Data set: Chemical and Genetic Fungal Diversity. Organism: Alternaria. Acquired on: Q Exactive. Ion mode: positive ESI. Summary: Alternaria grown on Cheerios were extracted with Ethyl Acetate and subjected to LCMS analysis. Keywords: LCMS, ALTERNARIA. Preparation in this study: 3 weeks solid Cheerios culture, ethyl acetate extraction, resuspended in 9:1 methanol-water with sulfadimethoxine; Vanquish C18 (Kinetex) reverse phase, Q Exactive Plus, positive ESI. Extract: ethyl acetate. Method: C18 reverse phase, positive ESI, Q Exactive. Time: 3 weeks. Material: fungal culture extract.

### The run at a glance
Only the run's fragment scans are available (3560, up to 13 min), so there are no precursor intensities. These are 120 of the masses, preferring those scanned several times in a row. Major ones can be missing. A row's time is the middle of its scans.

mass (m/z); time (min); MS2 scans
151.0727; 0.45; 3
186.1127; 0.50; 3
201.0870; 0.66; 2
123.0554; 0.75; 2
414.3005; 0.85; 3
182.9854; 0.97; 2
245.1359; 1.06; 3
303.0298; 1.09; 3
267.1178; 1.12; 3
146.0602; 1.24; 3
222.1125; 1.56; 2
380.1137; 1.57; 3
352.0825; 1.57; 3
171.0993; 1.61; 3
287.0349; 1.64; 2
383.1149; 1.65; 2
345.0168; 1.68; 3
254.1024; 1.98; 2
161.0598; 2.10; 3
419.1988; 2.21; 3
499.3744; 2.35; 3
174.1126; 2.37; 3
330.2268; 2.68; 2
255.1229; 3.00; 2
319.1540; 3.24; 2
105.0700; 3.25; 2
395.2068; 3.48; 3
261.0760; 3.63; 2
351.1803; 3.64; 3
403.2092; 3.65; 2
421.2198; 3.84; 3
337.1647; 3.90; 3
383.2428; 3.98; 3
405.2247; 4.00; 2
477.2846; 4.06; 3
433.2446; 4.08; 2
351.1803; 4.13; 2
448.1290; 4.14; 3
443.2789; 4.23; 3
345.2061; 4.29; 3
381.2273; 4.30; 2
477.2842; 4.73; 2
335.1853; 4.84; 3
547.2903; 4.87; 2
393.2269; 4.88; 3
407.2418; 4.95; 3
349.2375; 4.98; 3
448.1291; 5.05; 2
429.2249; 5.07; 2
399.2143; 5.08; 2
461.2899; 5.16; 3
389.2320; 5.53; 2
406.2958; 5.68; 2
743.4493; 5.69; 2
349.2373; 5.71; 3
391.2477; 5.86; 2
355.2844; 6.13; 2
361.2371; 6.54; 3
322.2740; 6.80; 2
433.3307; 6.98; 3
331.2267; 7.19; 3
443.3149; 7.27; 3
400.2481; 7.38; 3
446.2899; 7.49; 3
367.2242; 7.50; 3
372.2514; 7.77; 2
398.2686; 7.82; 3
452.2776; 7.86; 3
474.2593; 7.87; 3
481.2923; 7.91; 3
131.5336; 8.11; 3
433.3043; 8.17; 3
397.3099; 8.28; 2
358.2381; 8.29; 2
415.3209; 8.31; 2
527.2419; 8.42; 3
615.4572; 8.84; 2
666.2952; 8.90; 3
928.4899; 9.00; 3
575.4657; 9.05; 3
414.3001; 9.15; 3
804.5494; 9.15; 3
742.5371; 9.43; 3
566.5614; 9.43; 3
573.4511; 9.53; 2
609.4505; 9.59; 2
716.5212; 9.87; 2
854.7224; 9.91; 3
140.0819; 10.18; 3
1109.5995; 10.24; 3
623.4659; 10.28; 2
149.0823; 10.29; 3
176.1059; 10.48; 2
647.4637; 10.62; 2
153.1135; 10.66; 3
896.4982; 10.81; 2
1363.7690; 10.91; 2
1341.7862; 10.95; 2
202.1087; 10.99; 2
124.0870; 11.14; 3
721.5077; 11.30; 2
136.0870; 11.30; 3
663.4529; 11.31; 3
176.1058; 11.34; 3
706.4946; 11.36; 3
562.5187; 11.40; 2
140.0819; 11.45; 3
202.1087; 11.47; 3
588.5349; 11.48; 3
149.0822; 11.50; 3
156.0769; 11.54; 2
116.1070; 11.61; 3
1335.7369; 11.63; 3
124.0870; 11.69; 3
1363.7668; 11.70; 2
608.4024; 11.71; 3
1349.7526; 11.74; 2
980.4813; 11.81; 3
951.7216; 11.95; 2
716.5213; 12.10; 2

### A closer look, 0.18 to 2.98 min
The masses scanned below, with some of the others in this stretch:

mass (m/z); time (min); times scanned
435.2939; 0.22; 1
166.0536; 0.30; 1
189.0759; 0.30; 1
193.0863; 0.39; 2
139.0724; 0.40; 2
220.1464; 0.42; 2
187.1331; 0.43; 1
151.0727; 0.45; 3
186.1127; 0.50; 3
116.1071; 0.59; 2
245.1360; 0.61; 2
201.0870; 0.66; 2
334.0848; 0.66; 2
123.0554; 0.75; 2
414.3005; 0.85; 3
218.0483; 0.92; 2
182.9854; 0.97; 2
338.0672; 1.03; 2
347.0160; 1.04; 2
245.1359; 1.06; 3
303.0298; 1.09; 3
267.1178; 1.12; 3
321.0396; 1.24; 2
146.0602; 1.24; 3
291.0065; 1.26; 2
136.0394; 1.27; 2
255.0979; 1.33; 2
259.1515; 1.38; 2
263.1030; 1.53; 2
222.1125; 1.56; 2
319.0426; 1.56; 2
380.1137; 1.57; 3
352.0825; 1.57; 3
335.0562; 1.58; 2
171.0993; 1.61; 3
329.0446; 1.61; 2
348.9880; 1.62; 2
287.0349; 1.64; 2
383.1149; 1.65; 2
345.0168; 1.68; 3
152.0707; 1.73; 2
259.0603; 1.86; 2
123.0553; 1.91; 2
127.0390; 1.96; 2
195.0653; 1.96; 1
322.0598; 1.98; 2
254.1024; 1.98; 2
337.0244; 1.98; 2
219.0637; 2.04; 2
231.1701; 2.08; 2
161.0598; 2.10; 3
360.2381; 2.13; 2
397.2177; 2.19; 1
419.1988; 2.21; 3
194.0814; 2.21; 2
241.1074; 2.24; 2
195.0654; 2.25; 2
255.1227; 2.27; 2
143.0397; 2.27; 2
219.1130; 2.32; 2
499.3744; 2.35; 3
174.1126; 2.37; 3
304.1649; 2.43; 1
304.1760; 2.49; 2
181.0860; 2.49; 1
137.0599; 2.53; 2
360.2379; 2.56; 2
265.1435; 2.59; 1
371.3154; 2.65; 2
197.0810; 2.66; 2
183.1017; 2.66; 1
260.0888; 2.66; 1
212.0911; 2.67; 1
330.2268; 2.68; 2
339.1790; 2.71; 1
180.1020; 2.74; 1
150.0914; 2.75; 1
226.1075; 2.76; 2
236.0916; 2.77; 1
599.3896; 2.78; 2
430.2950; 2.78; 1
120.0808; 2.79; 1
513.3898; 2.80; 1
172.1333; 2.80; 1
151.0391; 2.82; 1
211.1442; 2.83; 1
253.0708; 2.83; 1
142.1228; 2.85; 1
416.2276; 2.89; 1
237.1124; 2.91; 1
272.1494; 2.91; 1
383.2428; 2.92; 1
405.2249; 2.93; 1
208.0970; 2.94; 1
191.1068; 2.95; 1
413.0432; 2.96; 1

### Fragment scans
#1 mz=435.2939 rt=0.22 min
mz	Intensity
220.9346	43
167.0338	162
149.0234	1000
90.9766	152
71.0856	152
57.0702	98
[M+H]+ of C22H42O8; a weak lead is Bis[2-(2-butoxyethoxy)ethyl] hexandioate, CCCCOCCOCCOC(=O)CCCCC(=O)OCCOCCOCCCC or something close to it. A better scan would help confirm this.
Candidates for C22H42O8 [M+H]+, with the chance of each:
- 0.10 Bis[2-(2-butoxyethoxy)ethyl] hexandioate, CCCCOCCOCCOC(=O)CCCCC(=O)OCCOCCOCCCC
- 0.07 bis[2-[2-(2-methylpropoxy)ethoxy]ethyl] hexanedioate, CC(C)COCCOCCOC(=O)CCCCC(=O)OCCOCCOCC(C)C
- 0.05 bis[2-(2-butoxyethoxy)ethyl] 2-propylpropanedioate, CCCCOCCOCCOC(=O)C(CCC)C(=O)OCCOCCOCCCC
- 0.78 none of these

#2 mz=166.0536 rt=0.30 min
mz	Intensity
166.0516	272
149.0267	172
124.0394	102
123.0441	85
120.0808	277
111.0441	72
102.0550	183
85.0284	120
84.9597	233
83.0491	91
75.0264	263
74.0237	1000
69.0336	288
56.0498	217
Tentative: Methionine sulfoxide (C5H11NO3S, [M+H]+), CS(=O)CCC(N)C(=O)O, or a close isomer.

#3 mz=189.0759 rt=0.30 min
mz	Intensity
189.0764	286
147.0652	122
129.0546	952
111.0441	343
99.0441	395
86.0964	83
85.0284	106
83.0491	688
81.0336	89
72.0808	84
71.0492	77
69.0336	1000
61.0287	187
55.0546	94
Composition C8H13O5+; not identified further.
Candidates, with the chance of each:
- 0.08 Isosorbide-2-acetate, CC(=O)OC1COC2C(O)COC12 as [M+H]+
- 0.07 CC(=O)OC1COC(CO)C(O)C1O as [M+H-H2O]+
- 0.85 none of these

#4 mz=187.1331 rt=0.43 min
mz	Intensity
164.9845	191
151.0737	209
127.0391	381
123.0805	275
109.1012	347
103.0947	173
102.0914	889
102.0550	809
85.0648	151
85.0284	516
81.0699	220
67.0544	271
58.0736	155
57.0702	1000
Tentative composition C10H19O3+. A better scan would help confirm this. Much of the strong signal is not assigned to this ion.

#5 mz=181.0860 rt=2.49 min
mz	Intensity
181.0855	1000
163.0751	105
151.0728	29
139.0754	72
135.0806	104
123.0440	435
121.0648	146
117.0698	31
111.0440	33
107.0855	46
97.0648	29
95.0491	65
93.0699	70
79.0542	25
Fragments: 163.0751 C10H11O2+, 135.0806 C9H11O+, 123.0440 C7H7O2+, 121.0648 C8H9O+. Composition C10H13O3+; not identified further.

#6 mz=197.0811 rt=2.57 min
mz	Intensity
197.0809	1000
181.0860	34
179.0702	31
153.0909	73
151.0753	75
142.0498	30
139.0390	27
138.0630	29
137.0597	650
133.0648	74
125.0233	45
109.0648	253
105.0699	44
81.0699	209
Assigned product ions: 179.0702 C10H11O3+, 151.0753 C9H11O2+, 137.0597 C8H9O2+, 133.0648 C9H9O+, 109.0648 C7H9O+, 81.0699 C6H9+. Level 3: related to the [M+H]+ ion of Terrein, CCCC1CC(=O)C(=O)C1=O, with +C2H2O (+42.0106 Da). Formula C10H12O4, [M+H]+. The scaffold is a hypothesis.

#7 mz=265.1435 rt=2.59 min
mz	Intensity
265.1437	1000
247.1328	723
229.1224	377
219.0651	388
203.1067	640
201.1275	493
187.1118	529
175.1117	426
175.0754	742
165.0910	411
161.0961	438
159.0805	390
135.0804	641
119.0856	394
Formula only (level 4): ion C15H21O4+; adduct uncertain.

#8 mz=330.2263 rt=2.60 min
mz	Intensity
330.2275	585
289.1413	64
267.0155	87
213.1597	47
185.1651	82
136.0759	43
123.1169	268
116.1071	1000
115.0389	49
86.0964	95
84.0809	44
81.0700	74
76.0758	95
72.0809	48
Assigned ions: 123.1169 C9H15+, 116.1071 C6H14NO+, 76.0758 C3H10NO+. Likely formula C17H31NO5 ([M+H]+, ion C17H32NO5+).
Candidates for C17H31NO5 [M+H]+, with the chance of each:
- 0.09 COCCN1C(C)(C)CC(OC(=O)CCCC(=O)O)CC1(C)C (in silico)
- 0.06 COCCN1C(C)(C)CC(OC(=O)CCC(=O)OC)CC1(C)C (in silico)
- 0.85 none of these

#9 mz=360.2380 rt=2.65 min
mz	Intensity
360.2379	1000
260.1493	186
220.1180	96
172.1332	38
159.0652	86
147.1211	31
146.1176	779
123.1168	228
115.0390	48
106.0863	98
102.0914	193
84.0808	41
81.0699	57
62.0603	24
Fragments: 260.1493 C12H22NO5+, 220.1180 C9H18NO5+, 146.1176 C7H16NO2+, 123.1168 C9H15+, 106.0863 C4H12NO2+, 102.0914 C5H12NO+. Likely formula C18H33NO6 ([M+H]+, ion C18H34NO6+).
Candidates for C18H33NO6 [M+H]+, with the chance of each:
- 0.13 COC(=O)CCC(=O)OCCOCCN1C(C)(C)CC(O)CC1(C)C (in silico)
- 0.07 COC(=O)CCC(=O)OC1CC(C)(C)N(OCC(C)(C)O)C(C)(C)C1
- 0.80 none of these

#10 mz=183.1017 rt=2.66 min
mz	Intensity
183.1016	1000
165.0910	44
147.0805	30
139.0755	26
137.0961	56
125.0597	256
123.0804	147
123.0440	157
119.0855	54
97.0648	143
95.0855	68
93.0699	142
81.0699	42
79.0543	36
Composition C10H15O3+; not identified further.

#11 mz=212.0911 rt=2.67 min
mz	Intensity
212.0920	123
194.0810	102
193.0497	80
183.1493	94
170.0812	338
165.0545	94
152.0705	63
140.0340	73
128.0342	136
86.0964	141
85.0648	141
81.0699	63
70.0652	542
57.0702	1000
Peaks explained: 194.0810 C10H12NO3+, 170.0812 C8H12NO3+, 128.0342 C5H6NO3+, 85.0648 C5H9O+, 70.0652 C4H8N+, 57.0702 C4H9+. Composition C10H14NO4+; not identified further.

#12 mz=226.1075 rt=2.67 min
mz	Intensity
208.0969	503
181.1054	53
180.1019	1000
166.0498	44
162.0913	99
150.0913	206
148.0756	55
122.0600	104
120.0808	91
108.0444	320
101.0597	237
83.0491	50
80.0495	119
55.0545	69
Likely formula C11H15NO4 ([M+H]+, ion C11H16NO4+).
Candidates for C11H15NO4 [M+H]+, with the chance of each:
- 0.11 5-[2-formyl-5-(hydroxymethyl)pyrrol-1-yl]pentanoic acid, O=Cc1ccc(CO)n1CCCCC(=O)O (in silico)
- 0.89 none of these

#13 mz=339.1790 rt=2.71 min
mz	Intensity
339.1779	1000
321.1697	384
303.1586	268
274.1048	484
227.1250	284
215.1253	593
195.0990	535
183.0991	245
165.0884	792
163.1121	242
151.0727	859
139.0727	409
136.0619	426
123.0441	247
Neutral losses: H2O to 321.1697, 2 H2O to 303.1586. By mass alone: 163.1121 C11H15O+, 136.0619 C5H6N5+, 123.0441 C7H7O2+.

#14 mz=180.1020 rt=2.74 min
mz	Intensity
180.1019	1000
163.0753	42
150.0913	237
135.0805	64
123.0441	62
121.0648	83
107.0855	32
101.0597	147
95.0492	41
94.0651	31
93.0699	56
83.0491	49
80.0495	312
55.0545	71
Composition C10H14NO2+; not identified further.

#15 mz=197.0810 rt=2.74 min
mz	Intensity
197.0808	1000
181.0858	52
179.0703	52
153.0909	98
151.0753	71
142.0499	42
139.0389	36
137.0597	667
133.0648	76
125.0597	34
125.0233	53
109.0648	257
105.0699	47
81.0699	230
Level 3: related to the [M+H]+ ion of Terrein, CCCC1CC(=O)C(=O)C1=O, with +C2H2O (+42.0106 Da). Likely C10H12O4, observed as [M+H]+. Treat the relationship as a lead only.

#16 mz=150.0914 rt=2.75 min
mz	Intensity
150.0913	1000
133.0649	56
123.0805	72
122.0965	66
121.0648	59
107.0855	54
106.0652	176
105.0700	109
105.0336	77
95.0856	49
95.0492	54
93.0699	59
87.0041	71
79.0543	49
Composition C9H12NO+; not identified further.

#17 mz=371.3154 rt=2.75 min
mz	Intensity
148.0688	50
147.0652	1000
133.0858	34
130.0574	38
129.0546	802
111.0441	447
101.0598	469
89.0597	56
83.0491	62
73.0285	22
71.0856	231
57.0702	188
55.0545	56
Fragments: 147.0652 C6H11O4+, 129.0546 C6H9O3+, 101.0598 C5H9O2+. C22H42O4, seen as [M+H]+. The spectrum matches Di(2-ethylhexyl) adipate, CCCCC(CC)COC(=O)CCCCC(=O)OCC(CC)CCCC (MSI level 2).

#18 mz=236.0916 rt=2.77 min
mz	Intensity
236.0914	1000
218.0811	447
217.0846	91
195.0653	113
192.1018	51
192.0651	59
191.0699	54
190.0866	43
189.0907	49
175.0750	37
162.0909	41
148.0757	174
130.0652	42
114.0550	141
Composition C12H14NO4+; not identified further.

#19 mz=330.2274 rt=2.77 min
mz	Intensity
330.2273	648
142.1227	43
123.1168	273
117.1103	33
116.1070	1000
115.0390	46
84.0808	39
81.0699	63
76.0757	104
Likely formula C17H31NO5 ([M+H]+, ion C17H32NO5+). Class: Fatty Acyls.
Candidates for C17H31NO5 [M+H]+, with the chance of each:
- 0.09 COCCN1C(C)(C)CC(OC(=O)CCCC(=O)O)CC1(C)C (in silico)
- 0.06 COCCN1C(C)(C)CC(OC(=O)CCC(=O)OC)CC1(C)C (in silico)
- 0.85 none of these

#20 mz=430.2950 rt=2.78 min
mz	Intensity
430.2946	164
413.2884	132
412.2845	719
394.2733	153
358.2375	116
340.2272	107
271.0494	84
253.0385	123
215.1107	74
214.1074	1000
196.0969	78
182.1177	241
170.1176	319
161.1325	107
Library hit: CCC(C)c1c(O)c(C(=O)C2C3C(C)CC(C)CC3C=CC2C2(C)OC2C)c(O)n1C; C26H39NO4; [M+H]+.

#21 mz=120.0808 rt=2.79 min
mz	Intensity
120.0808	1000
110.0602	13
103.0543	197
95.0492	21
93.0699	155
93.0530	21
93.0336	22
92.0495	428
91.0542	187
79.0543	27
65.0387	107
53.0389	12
Composition C8H10N+; not identified further.

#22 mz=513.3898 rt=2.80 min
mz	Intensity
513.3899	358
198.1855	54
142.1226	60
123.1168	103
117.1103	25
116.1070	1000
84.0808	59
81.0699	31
Composition C28H53N2O6+; not identified further.

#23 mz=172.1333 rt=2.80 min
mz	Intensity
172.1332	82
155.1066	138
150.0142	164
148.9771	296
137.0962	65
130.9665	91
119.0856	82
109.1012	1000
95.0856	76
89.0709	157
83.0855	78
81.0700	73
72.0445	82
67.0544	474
Likely formula C9H14O2 ([M+NH4]+, ion C9H18NO2+).

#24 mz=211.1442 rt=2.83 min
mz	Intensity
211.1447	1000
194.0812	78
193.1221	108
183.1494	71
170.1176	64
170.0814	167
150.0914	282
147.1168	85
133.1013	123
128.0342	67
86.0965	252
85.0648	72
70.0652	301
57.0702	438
Peaks explained: 150.0914 C9H12NO+, 133.1013 C10H13+, 86.0965 C5H12N+, 85.0648 C5H9O+, 70.0652 C4H8N+, 57.0702 C4H9+. Likely formula C11H18N2O2 ([M+H]+, ion C11H19N2O2+).
Candidates for C11H18N2O2 [M+H]+, with the chance of each:
- 0.29 Cyclo(proline-leucine), CC(C)CC1NC(=O)C2CCCN2C1=O
- 0.04 CC(C)CC1C(=O)NC2CCCN2C1=O
- 0.67 none of these

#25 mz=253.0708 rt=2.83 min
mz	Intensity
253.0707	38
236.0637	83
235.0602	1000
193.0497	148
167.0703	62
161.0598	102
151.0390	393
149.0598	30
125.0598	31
Likely formula C12H12O6 ([M+H]+, ion C12H13O6+).
Candidates for C12H12O6 [M+H]+, with the chance of each:
- 0.10 Cc1cc(O)cc2c1C(=O)CC(O)(CC(=O)O)O2 (in silico)
- 0.06 5-(2,4-dihydroxy-6-methylphenyl)-3,5-dioxopentanoic acid, Cc1cc(O)cc(O)c1C(=O)CC(=O)CC(=O)O
- 0.06 CC1(O)CC(=O)c2c(CC(=O)O)cc(O)cc2O1 (in silico)
- 0.78 none of these

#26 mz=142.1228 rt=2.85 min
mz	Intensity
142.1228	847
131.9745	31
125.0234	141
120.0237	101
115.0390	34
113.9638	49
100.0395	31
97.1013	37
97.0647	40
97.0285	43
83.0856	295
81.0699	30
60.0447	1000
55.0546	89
Likely formula C8H15NO ([M+H]+, ion C8H16NO+).
Candidates for C8H15NO [M+H]+, with the chance of each:
- 0.47 N-Cyclohexylacetamide, CC(=O)NC1CCCCC1
- 0.53 none of these

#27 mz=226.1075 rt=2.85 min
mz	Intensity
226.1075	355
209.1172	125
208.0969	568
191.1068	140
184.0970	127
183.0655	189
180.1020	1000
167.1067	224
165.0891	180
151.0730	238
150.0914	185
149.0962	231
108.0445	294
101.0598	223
Fragment formulas: 208.0969 C11H14NO3+, 180.1020 C10H14NO2+, 108.0445 C6H6NO+. Composition C11H16NO4+; not identified further.

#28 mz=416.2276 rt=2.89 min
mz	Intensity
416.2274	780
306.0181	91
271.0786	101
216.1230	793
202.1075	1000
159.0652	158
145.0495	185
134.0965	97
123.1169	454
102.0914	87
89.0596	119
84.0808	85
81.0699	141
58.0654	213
Fragment formulas: 216.1230 C10H18NO4+, 202.1075 C9H16NO4+, 123.1169 C9H15+. Likely formula C20H33NO8 ([M+H]+, ion C20H34NO8+).

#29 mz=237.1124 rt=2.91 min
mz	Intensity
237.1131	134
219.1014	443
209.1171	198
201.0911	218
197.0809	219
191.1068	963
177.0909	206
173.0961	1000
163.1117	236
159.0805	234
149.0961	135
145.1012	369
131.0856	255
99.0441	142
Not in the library, but it fragments like a known compound (CC(C(=O)O)=C1CCC2(C)CCC(=O)C(C)C2C1=O) offset by -28.0313 = -C2H4. Ion C13H17O4+, neutral C13H16O4. The scaffold is a hypothesis.

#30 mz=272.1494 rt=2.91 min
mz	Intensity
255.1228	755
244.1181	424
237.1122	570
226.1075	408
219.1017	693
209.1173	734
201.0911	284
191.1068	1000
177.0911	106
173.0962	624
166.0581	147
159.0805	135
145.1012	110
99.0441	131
Composition C13H22NO5+; not identified further.

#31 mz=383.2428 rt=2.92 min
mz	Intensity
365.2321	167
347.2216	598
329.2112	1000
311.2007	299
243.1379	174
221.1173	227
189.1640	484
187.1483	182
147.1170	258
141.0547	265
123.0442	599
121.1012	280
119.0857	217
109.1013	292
Composition C21H35O6+; not identified further. Class: Prenol lipids.

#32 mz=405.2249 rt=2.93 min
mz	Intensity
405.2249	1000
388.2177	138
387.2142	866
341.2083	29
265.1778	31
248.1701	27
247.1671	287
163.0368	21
Likely formula C21H34O6 ([M+Na]+, ion C21H34NaO6+). Class: Prenol lipids.

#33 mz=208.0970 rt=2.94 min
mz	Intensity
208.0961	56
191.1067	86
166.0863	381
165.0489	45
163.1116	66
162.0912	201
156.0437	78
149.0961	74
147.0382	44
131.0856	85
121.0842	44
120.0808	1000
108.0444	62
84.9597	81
[M+H]+ of C11H13NO3. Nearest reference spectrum N-acetylphenylalanine, CC(=O)NC(Cc1ccccc1)C(=O)O; the fit is partial, so an isomer is as likely.

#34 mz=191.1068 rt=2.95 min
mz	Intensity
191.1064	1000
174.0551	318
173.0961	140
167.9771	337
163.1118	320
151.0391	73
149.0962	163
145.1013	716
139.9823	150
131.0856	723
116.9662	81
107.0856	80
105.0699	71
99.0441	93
Composition C12H15O2+; not identified further.

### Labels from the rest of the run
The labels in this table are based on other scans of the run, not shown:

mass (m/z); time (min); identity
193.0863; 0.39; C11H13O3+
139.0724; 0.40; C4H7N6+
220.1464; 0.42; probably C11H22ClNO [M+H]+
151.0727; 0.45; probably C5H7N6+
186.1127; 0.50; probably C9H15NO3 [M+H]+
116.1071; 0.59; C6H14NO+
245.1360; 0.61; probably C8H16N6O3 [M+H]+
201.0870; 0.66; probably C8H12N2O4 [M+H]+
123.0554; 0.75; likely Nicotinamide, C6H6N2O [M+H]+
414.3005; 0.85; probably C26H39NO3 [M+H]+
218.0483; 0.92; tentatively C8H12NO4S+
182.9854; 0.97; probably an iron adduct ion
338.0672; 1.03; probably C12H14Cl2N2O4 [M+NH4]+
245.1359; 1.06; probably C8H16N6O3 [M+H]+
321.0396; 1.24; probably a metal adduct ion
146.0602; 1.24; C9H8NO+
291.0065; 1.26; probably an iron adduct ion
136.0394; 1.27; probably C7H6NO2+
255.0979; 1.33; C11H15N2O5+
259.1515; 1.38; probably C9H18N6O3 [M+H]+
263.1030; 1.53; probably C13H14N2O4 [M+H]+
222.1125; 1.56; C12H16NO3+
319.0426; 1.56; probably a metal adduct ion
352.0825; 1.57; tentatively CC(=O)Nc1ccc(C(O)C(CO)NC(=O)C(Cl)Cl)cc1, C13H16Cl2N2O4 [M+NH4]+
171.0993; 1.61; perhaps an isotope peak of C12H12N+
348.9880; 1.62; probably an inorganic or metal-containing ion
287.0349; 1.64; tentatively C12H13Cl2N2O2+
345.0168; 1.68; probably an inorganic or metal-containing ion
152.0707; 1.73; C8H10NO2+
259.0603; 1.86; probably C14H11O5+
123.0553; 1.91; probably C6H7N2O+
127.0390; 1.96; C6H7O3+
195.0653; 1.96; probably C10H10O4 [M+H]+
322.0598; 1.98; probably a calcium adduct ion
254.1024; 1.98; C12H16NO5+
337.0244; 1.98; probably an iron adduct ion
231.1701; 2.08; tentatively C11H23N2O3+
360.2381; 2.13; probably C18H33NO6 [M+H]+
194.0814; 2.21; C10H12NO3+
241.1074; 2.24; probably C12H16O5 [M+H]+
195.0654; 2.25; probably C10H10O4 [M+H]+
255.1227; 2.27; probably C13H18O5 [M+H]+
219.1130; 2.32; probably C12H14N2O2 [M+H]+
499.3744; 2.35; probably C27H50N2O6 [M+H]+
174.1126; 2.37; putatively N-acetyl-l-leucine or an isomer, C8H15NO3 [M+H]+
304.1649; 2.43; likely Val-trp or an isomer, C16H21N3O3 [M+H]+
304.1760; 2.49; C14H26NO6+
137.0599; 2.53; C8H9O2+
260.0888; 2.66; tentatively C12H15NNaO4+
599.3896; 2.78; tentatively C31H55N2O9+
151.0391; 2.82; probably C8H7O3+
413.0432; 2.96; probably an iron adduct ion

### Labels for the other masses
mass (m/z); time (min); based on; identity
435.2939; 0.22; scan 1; tentatively Bis[2-(2-butoxyethoxy)ethyl] hexandioate or an isomer, C22H42O8 [M+H]+, usually a lab contaminant
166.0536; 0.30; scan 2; tentatively Methionine sulfoxide or an isomer, C5H11NO3S [M+H]+
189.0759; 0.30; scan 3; C8H13O5+
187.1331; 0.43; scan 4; tentatively C10H19O3+ (the spectrum may be mixed)
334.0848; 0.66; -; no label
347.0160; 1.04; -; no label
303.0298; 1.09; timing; probably [M+H-H2O]+ of the molecule that gives 338.0672 (C12H14Cl2N2O4)
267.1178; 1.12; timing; probably [M+Na]+ of the molecule that gives 245.1359 (C8H16N6O3)
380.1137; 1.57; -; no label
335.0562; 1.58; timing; probably [M+H]+ of the molecule that gives 352.0825 (tentatively CC(=O)Nc1ccc(C(O)C(CO)NC(=O)C(Cl)Cl)cc1)
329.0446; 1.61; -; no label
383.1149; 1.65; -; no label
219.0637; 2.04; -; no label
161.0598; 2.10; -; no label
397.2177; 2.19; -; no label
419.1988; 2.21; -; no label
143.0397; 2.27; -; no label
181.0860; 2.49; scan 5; C10H13O3+
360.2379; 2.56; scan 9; probably C18H33NO6 [M+H]+
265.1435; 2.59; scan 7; C15H21O4+
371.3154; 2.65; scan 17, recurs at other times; putatively Di(2-ethylhexyl) adipate, C22H42O4 [M+H]+, usually a lab contaminant (perhaps background, or a peak's tail)
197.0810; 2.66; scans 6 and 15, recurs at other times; probably C10H12O4 [M+H]+ (perhaps background, or a peak's tail)
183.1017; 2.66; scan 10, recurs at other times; C10H15O3+ (perhaps background, or a peak's tail)
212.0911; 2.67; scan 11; C10H14NO4+
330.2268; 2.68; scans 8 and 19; probably C17H31NO5 [M+H]+
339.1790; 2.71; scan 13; no label
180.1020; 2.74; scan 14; C10H14NO2+
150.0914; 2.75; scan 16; C9H12NO+
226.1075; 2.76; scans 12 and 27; probably C11H15NO4 [M+H]+
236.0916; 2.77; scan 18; C12H14NO4+
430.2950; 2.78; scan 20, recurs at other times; putatively CCC(C)c1c(O)c(C(=O)C2C3C(C)CC(C)CC3C=CC2C2(C)OC2C)c(O)n1C, C26H39NO4 [M+H]+ (perhaps background, or a peak's tail)
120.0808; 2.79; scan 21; C8H10N+
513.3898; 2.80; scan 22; C28H53N2O6+
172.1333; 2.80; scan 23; probably C9H14O2 [M+NH4]+
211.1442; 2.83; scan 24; probably C11H18N2O2 [M+H]+
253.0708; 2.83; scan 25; probably C12H12O6 [M+H]+
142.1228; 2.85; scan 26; probably C8H15NO [M+H]+
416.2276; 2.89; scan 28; probably C20H33NO8 [M+H]+
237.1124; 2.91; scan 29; C13H17O4+
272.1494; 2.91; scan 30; C13H22NO5+
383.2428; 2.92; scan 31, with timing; probably [M+H]+ of the molecule that gives 405.2249 (C21H34O6)
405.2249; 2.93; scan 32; probably C21H34O6 [M+Na]+
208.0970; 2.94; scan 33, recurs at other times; tentatively N-acetylphenylalanine or an isomer, C11H13NO3 [M+H]+ (perhaps background, or a peak's tail)
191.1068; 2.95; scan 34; C12H15O2+

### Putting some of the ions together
- At 1.03 min, 2 masses probably come from one molecule, C12H14Cl2N2O4: 338.0672 [M+NH4]+ and 303.0298 [M+H-H2O]+.
- At 1.06 min, 2 masses probably come from one molecule, C8H16N6O3: 245.1359 [M+H]+ and 267.1178 [M+Na]+.
- At 1.57 min, 2 masses probably come from one molecule, tentatively CC(=O)Nc1ccc(C(O)C(CO)NC(=O)C(Cl)Cl)cc1 (C13H16Cl2N2O4): 352.0825 [M+NH4]+ and 335.0562 [M+H]+.
- At 2.93 min, 2 masses probably come from one molecule, C21H34O6: 405.2249 [M+Na]+ and 383.2428 [M+H]+.